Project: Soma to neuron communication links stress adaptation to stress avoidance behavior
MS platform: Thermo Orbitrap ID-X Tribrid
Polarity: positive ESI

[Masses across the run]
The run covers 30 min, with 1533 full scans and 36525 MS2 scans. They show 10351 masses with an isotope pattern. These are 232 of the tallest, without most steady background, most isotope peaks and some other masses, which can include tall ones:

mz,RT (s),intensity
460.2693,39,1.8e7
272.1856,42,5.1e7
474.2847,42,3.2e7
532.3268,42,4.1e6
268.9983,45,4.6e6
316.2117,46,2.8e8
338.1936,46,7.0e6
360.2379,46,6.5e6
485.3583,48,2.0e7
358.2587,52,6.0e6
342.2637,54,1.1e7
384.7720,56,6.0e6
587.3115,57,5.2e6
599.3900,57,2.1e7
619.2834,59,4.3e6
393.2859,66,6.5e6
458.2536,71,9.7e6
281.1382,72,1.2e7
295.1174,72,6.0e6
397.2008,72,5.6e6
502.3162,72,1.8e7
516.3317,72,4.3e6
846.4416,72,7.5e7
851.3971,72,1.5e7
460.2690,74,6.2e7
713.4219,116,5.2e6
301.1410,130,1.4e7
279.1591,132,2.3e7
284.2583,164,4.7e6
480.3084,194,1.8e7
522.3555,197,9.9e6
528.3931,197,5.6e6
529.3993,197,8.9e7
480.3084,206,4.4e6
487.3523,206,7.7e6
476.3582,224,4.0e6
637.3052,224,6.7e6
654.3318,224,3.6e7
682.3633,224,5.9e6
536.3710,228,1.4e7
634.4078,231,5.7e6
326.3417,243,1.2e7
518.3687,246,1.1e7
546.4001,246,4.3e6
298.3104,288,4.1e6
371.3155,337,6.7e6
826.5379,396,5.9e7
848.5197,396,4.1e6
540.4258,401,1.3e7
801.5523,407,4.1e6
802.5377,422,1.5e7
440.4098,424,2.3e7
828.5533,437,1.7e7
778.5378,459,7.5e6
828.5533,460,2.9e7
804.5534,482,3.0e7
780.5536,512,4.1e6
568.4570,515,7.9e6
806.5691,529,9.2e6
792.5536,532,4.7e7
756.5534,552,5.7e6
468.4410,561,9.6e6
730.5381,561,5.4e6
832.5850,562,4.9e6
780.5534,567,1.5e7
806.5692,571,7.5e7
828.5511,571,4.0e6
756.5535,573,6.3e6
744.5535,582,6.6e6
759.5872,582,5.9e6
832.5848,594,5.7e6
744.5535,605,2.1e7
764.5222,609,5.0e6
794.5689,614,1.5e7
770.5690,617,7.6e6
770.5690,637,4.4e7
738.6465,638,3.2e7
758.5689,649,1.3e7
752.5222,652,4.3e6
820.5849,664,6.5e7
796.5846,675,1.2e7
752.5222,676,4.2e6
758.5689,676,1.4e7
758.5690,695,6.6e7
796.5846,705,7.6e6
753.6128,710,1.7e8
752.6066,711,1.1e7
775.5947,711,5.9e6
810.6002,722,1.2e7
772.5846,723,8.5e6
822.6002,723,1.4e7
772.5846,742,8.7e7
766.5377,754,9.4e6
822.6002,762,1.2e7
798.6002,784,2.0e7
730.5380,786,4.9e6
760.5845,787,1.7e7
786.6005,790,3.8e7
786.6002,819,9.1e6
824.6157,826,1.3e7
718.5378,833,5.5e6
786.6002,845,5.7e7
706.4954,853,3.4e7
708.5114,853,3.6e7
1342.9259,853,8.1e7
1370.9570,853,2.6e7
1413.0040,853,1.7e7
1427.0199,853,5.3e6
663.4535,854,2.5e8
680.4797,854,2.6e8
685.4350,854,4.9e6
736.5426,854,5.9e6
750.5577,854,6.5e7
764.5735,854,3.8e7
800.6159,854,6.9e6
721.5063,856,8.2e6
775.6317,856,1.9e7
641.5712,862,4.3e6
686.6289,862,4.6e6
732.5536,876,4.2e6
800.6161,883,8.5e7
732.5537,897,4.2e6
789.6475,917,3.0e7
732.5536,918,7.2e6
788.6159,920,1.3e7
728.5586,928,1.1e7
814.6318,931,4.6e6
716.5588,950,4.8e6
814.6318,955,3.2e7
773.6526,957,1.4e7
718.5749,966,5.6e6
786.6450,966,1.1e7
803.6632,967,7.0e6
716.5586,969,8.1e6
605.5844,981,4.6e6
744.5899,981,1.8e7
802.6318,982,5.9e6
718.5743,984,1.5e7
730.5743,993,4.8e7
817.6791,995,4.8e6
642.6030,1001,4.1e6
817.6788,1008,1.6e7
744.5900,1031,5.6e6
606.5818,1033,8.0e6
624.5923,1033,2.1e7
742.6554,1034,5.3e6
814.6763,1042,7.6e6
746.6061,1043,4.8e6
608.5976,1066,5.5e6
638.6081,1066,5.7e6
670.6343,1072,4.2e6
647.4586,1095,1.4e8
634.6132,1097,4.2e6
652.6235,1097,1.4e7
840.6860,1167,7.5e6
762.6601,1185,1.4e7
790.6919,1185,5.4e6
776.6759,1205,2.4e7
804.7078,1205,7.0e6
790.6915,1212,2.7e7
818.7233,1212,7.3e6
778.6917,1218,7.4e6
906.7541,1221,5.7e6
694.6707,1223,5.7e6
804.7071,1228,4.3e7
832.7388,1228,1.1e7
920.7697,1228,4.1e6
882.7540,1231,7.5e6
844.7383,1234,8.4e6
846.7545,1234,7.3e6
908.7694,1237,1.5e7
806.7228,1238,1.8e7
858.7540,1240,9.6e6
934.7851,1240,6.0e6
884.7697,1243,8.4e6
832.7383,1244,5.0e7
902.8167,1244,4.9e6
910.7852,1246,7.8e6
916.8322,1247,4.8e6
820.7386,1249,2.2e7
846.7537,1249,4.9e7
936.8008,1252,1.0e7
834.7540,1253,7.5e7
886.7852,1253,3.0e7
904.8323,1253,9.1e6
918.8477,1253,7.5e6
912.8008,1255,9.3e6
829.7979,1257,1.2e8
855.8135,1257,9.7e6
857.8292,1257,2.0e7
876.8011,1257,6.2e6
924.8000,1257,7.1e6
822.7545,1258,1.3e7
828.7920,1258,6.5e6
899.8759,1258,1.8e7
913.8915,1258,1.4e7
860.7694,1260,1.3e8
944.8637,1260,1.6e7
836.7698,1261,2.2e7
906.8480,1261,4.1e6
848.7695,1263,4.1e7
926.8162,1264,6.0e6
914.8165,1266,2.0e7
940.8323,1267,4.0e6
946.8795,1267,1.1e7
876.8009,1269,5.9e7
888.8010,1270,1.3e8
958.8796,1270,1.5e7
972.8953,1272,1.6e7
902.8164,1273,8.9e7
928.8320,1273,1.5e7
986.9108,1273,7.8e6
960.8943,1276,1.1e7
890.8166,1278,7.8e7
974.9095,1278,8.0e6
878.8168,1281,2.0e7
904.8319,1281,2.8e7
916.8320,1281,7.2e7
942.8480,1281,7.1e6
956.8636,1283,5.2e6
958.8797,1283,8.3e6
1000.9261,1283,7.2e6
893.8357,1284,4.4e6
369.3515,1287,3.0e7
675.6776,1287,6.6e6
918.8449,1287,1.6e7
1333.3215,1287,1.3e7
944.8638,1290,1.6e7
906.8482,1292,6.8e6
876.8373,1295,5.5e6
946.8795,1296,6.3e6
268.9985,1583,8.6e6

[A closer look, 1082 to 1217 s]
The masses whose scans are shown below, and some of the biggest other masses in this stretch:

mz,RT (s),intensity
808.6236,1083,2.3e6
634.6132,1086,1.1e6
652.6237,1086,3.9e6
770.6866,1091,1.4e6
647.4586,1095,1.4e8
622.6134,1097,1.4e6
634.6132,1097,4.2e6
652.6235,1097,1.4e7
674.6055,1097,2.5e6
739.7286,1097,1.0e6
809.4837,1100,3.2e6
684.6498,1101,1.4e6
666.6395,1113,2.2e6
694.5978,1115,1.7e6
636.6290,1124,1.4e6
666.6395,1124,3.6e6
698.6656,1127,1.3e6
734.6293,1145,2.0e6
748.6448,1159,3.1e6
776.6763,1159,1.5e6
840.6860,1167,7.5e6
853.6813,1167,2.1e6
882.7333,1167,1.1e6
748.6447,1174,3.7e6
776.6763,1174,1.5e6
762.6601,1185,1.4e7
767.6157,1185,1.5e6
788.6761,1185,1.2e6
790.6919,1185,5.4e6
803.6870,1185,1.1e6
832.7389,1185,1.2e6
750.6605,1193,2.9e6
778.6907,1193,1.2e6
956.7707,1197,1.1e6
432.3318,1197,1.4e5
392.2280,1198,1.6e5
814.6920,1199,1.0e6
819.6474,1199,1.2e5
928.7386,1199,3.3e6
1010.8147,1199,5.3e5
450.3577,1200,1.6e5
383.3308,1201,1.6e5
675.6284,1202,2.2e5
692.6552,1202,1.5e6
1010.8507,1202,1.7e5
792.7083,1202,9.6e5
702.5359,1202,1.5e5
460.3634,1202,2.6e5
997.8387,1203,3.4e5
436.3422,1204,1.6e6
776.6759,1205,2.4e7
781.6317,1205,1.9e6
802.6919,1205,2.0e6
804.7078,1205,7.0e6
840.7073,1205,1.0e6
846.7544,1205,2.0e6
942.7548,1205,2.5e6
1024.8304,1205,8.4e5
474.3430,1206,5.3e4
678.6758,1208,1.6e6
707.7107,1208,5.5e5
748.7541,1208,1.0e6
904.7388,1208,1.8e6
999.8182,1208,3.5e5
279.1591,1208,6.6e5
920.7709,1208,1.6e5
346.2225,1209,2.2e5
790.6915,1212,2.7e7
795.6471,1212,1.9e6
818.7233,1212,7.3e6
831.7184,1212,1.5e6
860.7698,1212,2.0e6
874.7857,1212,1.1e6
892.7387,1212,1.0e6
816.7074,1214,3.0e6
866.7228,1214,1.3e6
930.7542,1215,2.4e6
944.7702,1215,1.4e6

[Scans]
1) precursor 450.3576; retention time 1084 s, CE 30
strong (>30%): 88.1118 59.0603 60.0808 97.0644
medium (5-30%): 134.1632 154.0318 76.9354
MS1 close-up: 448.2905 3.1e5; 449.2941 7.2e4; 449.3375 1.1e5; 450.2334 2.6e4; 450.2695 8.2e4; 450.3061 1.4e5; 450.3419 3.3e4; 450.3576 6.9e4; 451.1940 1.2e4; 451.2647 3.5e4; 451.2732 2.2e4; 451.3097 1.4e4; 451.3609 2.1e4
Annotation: Low-mass fragments fit 97.0644 C6H9O+, 88.1118 C5H14N+, 60.0808 C3H10N+, 59.0603 C2H7N2+. The spectrum may be mixed.

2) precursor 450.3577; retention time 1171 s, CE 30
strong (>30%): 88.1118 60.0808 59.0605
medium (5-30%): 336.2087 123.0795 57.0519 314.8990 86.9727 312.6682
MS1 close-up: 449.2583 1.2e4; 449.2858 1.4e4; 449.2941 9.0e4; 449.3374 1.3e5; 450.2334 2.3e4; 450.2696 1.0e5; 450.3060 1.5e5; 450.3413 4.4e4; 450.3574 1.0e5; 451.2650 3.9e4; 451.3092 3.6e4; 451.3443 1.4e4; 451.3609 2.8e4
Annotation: Low-mass fragments fit 88.1118 C5H14N+, 60.0808 C3H10N+, 59.0605 C2H7N2+. The spectrum may be mixed.

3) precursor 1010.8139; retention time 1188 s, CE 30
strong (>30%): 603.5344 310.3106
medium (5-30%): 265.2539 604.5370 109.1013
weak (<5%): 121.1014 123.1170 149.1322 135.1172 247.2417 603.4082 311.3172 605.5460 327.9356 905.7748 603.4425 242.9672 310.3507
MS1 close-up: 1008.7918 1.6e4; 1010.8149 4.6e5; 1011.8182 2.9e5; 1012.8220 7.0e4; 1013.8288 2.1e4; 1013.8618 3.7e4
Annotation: Likely formula C59H112NO9P ([M+H]+, ion C59H113NO9P+). Class: Glycerophospholipids.
Assigned peaks:
- 603.5344 C39H71O4+
- 310.3106 C20H40NO+
- 149.1322 C11H17+
- 135.1172 C10H15+
- 123.1170 C9H15+
- 121.1014 C9H13+
- 109.1013 C8H13+
Candidates for C59H112NO9P [M+H]+, with the chance of each:
- 0.44 CCCCCCCCC=CCCCCCCCC(=O)OCC(COP(=O)(O)OCCNC(=O)CCCCCCCCCCCCCCCCC)OC(=O)CCCCCCCC=CCCCCCCCC
- 0.56 none of these

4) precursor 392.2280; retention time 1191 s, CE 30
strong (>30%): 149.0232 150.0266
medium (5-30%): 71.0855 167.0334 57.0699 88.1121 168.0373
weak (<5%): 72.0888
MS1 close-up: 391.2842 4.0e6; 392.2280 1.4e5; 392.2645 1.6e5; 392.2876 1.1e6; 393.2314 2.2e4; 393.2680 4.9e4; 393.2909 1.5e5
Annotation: Ion formula probably C18H34NO8+. The call may need more than this one scan. The spectrum may be mixed.
Assigned peaks:
- 167.0334 C8H7O4+
- 149.0232 C8H5O3+
- 71.0855 C5H11+
- 57.0699 C4H9+

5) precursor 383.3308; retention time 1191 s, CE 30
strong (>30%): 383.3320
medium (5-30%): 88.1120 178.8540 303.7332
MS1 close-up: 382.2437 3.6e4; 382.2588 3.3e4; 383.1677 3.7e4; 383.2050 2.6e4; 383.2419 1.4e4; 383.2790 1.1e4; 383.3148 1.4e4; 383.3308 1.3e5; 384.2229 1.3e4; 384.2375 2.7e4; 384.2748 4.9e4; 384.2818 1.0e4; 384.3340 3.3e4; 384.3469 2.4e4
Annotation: Ion formula probably C27H43O+. A better scan would help confirm this.

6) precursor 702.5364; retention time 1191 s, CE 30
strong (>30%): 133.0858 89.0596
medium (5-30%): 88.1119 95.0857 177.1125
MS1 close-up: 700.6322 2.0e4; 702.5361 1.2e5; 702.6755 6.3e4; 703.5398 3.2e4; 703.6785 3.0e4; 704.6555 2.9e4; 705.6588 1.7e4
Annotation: Ion formula probably C35H76NO12+.
Assigned peaks:
- 177.1125 C8H17O4+
- 133.0858 C6H13O3+
- 95.0857 C7H11+
- 89.0596 C4H9O2+

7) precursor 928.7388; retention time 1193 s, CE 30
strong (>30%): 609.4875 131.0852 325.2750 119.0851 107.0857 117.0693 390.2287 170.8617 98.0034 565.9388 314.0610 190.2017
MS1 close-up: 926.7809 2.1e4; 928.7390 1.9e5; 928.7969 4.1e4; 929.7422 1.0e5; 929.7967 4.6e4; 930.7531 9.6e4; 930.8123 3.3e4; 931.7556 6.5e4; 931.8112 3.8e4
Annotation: The ion is C60H98NO6+. Class: Glycerolipids.
Assigned peaks:
- 609.4875 C40H65O4+
- 325.2750 C23H35N+•
- 131.0852 C10H11+
- 119.0851 C9H11+
- 117.0693 C9H9+
- 107.0857 C8H11+

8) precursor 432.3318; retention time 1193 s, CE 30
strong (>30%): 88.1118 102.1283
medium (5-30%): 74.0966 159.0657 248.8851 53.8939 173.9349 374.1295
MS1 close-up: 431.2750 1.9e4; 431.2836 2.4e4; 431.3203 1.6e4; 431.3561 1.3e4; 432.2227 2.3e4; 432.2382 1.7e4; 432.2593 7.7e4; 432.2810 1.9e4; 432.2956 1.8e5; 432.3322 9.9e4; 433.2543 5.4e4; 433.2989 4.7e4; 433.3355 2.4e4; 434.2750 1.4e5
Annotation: Ion formula probably C23H46NO6+. The call may need more than this one scan. The spectrum may be mixed.
Assigned peaks:
- 159.0657 C7H11O4+

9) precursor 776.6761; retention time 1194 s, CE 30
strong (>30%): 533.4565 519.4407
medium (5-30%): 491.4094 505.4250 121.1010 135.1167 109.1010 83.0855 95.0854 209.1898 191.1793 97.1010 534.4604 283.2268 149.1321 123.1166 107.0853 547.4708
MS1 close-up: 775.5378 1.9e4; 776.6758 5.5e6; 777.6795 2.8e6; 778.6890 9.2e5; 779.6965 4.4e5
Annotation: Level 3: TG 45:3 | C48H86O6 | [M+NH4]+.
Assigned peaks:
- 547.4708 C35H63O4+
- 533.4565 C34H61O4+
- 519.4407 C33H59O4+
- 505.4250 C32H57O4+
- 491.4094 C31H55O4+
- 283.2268 C17H31O3+
- 209.1898 C14H25O+
- 191.1793 C14H23+
- 149.1321 C11H17+
- 135.1167 C10H15+
- 123.1166 C9H15+
- 121.1010 C9H13+
- 109.1010 C8H13+
- 107.0853 C8H11+
- 97.1010 C7H13+
- 95.0854 C7H11+
- 83.0855 C6H11+

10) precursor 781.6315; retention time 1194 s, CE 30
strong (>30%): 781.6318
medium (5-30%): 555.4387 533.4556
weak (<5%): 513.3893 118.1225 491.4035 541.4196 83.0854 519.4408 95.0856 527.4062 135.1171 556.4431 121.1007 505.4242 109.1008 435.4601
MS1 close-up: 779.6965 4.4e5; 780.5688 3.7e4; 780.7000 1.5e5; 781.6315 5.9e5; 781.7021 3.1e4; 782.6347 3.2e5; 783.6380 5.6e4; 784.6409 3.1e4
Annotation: Comes out with scan 9, and together they fit one molecule, C48H86O6, as [M+NH4]+ there and [M+Na]+ here. The ion is then C48H86NaO6+.
Assigned peaks:
- 781.6318 C48H86NaO6+ precursor
- 533.4556 C34H61O4+
- 527.4062 C32H56NaO4+
- 519.4408 C33H59O4+
- 513.3893 C31H54NaO4+
- 505.4242 C32H57O4+
- 135.1171 C10H15+
- 121.1007 C9H13+
- 109.1008 C8H13+
- 95.0856 C7H11+
- 83.0854 C6H11+

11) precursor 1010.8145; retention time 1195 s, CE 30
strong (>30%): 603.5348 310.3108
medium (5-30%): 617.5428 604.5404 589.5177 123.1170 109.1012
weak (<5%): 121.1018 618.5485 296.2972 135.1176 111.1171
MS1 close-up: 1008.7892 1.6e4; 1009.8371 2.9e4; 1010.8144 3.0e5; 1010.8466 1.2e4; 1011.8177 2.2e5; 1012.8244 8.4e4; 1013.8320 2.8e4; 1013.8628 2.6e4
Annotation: Likely formula C59H112NO9P ([M+H]+, ion C59H113NO9P+). Class: Glycerophospholipids.
Assigned peaks:
- 603.5348 C39H71O4+
- 589.5177 C38H69O4+
- 310.3108 C20H40NO+
- 123.1170 C9H15+
- 121.1018 C9H13+
- 109.1012 C8H13+
Candidates for C59H112NO9P [M+H]+, with the chance of each:
- 0.44 CCCCCCCCC=CCCCCCCCC(=O)OCC(COP(=O)(O)OCCNC(=O)CCCCCCCCCCCCCCCCC)OC(=O)CCCCCCCC=CCCCCCCCC
- 0.56 none of these

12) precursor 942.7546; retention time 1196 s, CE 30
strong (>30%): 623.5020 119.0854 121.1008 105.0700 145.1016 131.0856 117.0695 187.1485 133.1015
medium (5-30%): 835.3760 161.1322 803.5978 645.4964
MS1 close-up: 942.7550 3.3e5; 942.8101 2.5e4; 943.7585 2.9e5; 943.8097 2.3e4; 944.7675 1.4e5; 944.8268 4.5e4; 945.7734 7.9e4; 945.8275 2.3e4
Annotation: The ion is C61H100NO6+. Class: Glycerolipids.
Assigned peaks:
- 645.4964 C39H67NO6+•
- 623.5020 C41H67O4+
- 187.1485 C14H19+
- 161.1322 C12H17+
- 145.1016 C11H13+
- 133.1015 C10H13+
- 131.0856 C10H11+
- 121.1008 C9H13+
- 119.0854 C9H11+
- 117.0695 C9H9+
- 105.0700 C8H9+

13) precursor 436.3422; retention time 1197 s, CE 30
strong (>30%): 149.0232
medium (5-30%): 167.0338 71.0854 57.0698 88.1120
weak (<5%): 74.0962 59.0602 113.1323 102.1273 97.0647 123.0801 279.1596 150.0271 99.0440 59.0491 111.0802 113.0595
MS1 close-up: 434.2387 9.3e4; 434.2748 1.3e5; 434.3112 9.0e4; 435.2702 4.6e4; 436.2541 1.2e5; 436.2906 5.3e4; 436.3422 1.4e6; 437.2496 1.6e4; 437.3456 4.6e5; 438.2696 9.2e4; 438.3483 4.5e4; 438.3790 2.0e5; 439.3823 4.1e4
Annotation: Likely formula C26H42O4 ([M+NH4]+, ion C26H46NO4+). Class: Benzene and substituted derivatives.
Assigned peaks:
- 167.0338 C8H7O4+
- 149.0232 C8H5O3+
- 71.0854 C5H11+
- 57.0698 C4H9+

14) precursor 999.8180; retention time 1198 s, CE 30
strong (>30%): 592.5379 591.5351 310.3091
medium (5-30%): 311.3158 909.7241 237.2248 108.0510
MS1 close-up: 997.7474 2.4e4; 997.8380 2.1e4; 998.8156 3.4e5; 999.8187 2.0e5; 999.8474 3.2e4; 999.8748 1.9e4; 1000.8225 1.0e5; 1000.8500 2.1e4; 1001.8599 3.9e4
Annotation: The ion is C58H113NO9P+. The selected precursor is its M+1 isotope peak.

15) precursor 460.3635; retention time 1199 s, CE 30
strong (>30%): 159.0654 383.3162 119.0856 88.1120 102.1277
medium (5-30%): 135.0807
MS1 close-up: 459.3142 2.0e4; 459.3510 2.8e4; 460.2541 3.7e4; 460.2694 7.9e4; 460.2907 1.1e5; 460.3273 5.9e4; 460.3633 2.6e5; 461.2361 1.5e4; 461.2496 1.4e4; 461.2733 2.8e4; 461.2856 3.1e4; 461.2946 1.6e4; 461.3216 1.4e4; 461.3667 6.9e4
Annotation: The ion is C25H50NO6+.
Assigned peaks:
- 159.0654 C7H11O4+
- 135.0807 C9H11O+
- 119.0856 C9H11+

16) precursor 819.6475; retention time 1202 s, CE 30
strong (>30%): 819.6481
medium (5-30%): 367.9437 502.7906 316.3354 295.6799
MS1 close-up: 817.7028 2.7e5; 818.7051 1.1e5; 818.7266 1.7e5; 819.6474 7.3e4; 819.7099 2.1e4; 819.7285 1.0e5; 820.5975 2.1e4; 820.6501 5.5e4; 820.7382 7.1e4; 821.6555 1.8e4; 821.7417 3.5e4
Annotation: The ion is C51H88NaO6+. Another ion of the same compound would help confirm this. The spectrum may be mixed.

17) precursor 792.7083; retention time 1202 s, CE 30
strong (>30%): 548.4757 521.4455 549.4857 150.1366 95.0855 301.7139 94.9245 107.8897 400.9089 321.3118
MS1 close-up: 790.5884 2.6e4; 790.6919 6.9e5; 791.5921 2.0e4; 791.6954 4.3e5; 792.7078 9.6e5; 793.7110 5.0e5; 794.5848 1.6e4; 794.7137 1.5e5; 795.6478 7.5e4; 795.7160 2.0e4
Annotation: Ion formula probably C49H94NO6+.

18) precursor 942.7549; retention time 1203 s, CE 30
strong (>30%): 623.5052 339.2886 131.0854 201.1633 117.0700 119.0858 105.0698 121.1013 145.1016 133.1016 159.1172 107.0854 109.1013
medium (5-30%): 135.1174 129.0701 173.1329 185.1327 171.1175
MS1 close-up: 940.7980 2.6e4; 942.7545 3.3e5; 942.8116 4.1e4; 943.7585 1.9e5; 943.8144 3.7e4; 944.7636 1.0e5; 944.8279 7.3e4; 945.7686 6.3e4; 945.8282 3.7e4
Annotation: The ion is C61H100NO6+. Class: Glycerolipids.
Assigned peaks:
- 623.5052 C44H65NO+•
- 339.2886 C21H39O3+
- 201.1633 C15H21+
- 185.1327 C14H17+
- 173.1329 C13H17+
- 171.1175 C13H15+
- 159.1172 C12H15+
- 145.1016 C11H13+
- 135.1174 C10H15+
- 133.1016 C10H13+
- 131.0854 C10H11+
- 129.0701 C10H9+
- 121.1013 C9H13+
- 119.0858 C9H11+
- 117.0700 C9H9+
- 109.1013 C8H13+
- 107.0854 C8H11+
- 105.0698 C8H9+

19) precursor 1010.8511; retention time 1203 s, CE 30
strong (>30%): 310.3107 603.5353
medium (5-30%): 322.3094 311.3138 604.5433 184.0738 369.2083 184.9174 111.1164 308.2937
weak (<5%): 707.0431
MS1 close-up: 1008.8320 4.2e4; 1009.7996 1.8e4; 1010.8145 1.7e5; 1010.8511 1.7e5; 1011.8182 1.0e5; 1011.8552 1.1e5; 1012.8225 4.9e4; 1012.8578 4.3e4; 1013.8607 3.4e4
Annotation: The ion is C60H117NO8P+.
Assigned peaks:
- 604.5433 C35H75NO4P+
- 603.5353 C39H71O4+
- 322.3094 C21H40NO+
- 310.3107 C20H40NO+
- 308.2937 C20H38NO+
- 184.0738 C5H15NO4P+
- 111.1164 C8H15+

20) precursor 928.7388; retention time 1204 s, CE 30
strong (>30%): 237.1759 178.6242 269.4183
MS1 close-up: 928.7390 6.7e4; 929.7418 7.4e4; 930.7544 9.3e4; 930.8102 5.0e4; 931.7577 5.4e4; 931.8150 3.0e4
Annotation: Ion formula probably C60H98NO6+. A better scan would help confirm this. Much of the strong signal is not assigned to this ion.

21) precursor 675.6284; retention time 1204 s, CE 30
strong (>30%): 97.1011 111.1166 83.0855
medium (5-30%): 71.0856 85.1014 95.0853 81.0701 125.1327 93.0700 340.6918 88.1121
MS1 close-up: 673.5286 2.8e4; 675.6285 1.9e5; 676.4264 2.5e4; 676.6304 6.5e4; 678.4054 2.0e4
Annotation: Ion formula probably C44H83O4+.
Assigned peaks:
- 125.1327 C9H17+
- 111.1166 C8H15+
- 97.1011 C7H13+
- 95.0853 C7H11+
- 93.0700 C7H9+
- 85.1014 C6H13+
- 83.0855 C6H11+
- 81.0701 C6H9+
- 71.0856 C5H11+

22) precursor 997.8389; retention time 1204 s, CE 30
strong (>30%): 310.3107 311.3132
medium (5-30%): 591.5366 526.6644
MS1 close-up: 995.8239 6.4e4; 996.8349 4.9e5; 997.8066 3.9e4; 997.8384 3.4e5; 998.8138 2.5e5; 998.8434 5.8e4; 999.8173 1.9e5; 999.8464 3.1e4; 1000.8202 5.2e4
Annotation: Ion formula probably C59H115NO8P+. The selected precursor is its M+1 isotope peak.

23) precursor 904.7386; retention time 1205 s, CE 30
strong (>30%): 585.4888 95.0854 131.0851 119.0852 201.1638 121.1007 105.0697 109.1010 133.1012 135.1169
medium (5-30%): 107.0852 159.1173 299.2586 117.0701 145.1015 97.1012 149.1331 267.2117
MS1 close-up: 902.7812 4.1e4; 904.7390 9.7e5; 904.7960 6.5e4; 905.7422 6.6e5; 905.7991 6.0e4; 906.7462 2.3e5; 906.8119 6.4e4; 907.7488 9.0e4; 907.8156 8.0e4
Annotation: The ion is C58H98NO6+. Class: Glycerolipids.
Assigned peaks:
- 585.4888 C41H63NO+•
- 299.2586 C18H35O3+
- 201.1638 C15H21+
- 159.1173 C12H15+
- 149.1331 C11H17+
- 145.1015 C11H13+
- 135.1169 C10H15+
- 133.1012 C10H13+
- 131.0851 C10H11+
- 121.1007 C9H13+
- 119.0852 C9H11+
- 117.0701 C9H9+
- 109.1010 C8H13+
- 107.0852 C8H11+
- 105.0697 C8H9+
- 97.1012 C7H13+
- 95.0854 C7H11+

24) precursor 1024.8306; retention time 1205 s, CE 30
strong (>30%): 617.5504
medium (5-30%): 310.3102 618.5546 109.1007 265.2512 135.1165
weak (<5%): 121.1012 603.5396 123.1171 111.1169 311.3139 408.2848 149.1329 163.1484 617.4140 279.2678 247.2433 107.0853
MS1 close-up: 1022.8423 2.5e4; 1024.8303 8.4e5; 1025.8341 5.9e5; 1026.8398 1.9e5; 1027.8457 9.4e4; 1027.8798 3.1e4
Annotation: Likely formula C60H114NO9P ([M+H]+, ion C60H115NO9P+). Class: Glycerophospholipids.
Assigned peaks:
- 617.5504 C40H73O4+
- 310.3102 C20H40NO+
- 135.1165 C10H15+
- 109.1007 C8H13+
Candidates for C60H114NO9P [M+H]+, with the chance of each:
- 0.06 CCCCCCCCC=CCCCCCCCC(=O)OC(COC(=O)CCCCCCCC=CCCCCCCCCC)COP(=O)(O)OCCNC(=O)CCCCCCCCCCCCCCCCC (in silico)
- 0.05 CCCCCCCCC=CCCCCCCCC(=O)OCC(COP(=O)(O)OCCNC(=O)CCCCCCCCCCCCCCCCC)OC(=O)CCCCCCCC=CCCCCCCCCC (in silico)
- 0.89 none of these

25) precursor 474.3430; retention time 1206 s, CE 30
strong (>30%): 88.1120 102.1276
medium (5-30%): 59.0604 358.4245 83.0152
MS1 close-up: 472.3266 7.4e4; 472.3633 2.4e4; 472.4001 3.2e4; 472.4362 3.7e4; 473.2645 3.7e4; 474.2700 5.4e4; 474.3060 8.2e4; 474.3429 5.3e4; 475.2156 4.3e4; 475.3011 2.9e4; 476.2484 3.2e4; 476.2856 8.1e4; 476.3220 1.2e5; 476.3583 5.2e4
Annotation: Low-mass fragments fit 102.1276 C6H16N+, 88.1120 C5H14N+, 59.0604 C2H7N2+. The spectrum may be mixed.

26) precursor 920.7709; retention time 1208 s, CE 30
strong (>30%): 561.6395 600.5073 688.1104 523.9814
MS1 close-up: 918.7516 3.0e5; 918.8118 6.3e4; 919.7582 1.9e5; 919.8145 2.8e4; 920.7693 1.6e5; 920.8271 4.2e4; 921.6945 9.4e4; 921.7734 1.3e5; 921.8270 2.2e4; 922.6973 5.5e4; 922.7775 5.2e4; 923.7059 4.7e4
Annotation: Ion formula probably C59H102NO6+. A better scan would help confirm this.

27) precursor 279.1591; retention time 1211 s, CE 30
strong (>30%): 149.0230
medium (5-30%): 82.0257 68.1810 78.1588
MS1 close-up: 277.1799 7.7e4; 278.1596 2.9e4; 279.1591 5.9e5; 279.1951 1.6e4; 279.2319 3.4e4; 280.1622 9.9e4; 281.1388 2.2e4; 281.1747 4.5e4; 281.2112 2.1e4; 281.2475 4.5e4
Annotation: The ion is C16H23O4+. Class: Benzene and substituted derivatives. A better scan would help confirm this.
Assigned peaks:
- 149.0230 C8H5O3+
Candidates for C16H22O4 [M+H]+, with the chance of each:
- 0.29 Dibutyl phthalate, CCCCOC(=O)c1ccccc1C(=O)OCCCC
- 0.08 Diisobutyl phthalate, CC(C)COC(=O)c1ccccc1C(=O)OCC(C)C
- 0.05 Octyl hydrogen phthalate, CCCCCCCCOC(=O)c1ccccc1C(=O)O
- 0.58 none of these

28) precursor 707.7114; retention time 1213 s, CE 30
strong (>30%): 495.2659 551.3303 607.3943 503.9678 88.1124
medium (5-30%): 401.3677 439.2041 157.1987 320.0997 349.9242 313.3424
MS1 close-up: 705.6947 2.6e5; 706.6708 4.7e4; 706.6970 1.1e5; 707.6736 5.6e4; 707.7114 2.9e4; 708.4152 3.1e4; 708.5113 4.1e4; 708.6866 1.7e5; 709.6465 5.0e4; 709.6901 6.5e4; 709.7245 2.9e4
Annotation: Ion formula probably C46H92NO3+. The selected precursor is its M+1 isotope peak. The spectrum may be mixed.

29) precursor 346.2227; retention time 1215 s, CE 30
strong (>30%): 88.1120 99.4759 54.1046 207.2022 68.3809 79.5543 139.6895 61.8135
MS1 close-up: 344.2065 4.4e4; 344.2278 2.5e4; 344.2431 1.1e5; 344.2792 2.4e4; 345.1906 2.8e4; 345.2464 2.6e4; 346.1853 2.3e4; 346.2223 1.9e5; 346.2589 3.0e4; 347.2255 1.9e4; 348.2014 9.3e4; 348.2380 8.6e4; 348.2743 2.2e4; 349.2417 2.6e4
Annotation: Ion formula probably C17H32NO6+. A better scan would help confirm this. Much of the strong signal is not assigned to this ion.

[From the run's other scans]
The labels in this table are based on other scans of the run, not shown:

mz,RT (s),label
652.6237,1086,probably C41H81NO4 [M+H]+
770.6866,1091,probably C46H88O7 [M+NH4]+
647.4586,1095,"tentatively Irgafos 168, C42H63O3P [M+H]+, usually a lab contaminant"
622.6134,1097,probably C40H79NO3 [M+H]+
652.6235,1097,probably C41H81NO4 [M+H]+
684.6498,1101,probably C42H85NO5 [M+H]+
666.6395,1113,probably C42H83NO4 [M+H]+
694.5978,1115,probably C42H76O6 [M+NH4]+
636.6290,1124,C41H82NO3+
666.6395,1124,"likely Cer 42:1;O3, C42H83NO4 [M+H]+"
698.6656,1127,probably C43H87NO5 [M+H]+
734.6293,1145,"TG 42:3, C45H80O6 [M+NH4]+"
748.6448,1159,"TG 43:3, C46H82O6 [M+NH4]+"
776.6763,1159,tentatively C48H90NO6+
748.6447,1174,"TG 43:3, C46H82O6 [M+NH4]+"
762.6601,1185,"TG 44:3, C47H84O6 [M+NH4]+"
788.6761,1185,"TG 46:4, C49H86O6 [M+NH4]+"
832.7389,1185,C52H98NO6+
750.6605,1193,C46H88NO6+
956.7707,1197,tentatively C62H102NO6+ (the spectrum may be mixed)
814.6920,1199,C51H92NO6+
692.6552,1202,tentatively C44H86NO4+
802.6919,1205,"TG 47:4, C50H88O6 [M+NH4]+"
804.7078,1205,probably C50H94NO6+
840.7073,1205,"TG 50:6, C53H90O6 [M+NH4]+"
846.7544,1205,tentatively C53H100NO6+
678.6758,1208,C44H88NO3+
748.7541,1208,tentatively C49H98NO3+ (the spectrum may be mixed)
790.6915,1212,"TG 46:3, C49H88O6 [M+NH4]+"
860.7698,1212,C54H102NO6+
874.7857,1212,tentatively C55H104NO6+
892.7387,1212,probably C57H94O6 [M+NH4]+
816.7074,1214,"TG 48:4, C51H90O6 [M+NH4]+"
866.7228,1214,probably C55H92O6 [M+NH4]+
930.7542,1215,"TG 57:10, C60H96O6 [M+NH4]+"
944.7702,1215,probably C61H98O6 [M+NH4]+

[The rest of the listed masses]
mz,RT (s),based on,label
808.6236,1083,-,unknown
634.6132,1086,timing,probably [M+H-H2O]+ of the molecule that gives 652.6237 (C41H81NO4)
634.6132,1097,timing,probably [M+H-H2O]+ of the molecule that gives 652.6235 (C41H81NO4)
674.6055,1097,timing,probably [M+Na]+ of the molecule that gives 652.6235 (C41H81NO4)
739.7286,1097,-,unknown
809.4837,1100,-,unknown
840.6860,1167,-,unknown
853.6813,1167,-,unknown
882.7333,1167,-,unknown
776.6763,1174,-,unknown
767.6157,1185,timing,probably [M+Na]+ of the molecule that gives 762.6601 (TG 44:3)
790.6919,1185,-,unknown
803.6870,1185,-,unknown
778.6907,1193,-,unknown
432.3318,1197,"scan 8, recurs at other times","tentatively C23H46NO6+ (the spectrum may be mixed) (perhaps background, or a peak's tail)"
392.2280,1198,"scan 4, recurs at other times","tentatively C18H34NO8+ (the spectrum may be mixed) (perhaps background, or a peak's tail)"
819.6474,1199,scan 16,probably C51H88NaO6+ (the spectrum may be mixed)
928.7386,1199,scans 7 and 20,C60H98NO6+
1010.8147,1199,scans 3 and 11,probably C59H112NO9P [M+H]+
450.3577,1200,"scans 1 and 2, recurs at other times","unknown (perhaps background, or a peak's tail)"
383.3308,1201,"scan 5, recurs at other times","tentatively C27H43O+ (perhaps background, or a peak's tail)"
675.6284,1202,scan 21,tentatively C44H83O4+
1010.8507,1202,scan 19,C60H117NO8P+
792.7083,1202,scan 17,tentatively C49H94NO6+
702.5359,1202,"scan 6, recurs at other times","tentatively C35H76NO12+ (perhaps background, or a peak's tail)"
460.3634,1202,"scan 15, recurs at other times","C25H50NO6+ (perhaps background, or a peak's tail)"
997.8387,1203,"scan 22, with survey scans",probably an isotope peak of 996.8349
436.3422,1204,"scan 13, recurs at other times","probably C26H42O4 [M+NH4]+ (perhaps background, or a peak's tail)"
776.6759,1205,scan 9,"TG 45:3, C48H86O6 [M+NH4]+"
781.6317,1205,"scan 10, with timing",probably [M+Na]+ of the molecule that gives 776.6759 (TG 45:3)
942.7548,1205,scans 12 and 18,C61H100NO6+
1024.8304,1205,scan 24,probably C60H114NO9P [M+H]+
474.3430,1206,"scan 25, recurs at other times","unknown (perhaps background, or a peak's tail)"
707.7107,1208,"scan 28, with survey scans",probably an isotope peak of 706.7075
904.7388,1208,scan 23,C58H98NO6+
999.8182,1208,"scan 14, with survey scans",probably an isotope peak of 998.8149
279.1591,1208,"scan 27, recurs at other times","probably C16H23O4+ (perhaps background, or a peak's tail)"
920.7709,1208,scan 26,tentatively C59H102NO6+
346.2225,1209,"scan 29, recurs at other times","tentatively C17H32NO6+ (the spectrum may be mixed) (perhaps background, or a peak's tail)"
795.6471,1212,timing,probably [M+Na]+ of the molecule that gives 790.6915 (TG 46:3)
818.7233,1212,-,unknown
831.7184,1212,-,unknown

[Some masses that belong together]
- At 1086 s, 2 masses probably come from one molecule, C41H81NO4: 652.6237 [M+H]+ and 634.6132 [M+H-H2O]+.
- At 1097 s, 3 masses probably come from one molecule, C41H81NO4: 652.6235 [M+H]+, 674.6055 [M+Na]+ and 634.6132 [M+H-H2O]+.
- At 1185 s, 2 masses probably come from one molecule, TG 44:3 (C47H84O6): 762.6601 [M+NH4]+ and 767.6157 [M+Na]+.
- At 1205 s, 2 masses probably come from one molecule, TG 45:3 (C48H86O6): 776.6759 [M+NH4]+ and 781.6317 [M+Na]+.
- At 1212 s, 2 masses probably come from one molecule, TG 46:3 (C49H88O6): 790.6915 [M+NH4]+ and 795.6471 [M+Na]+.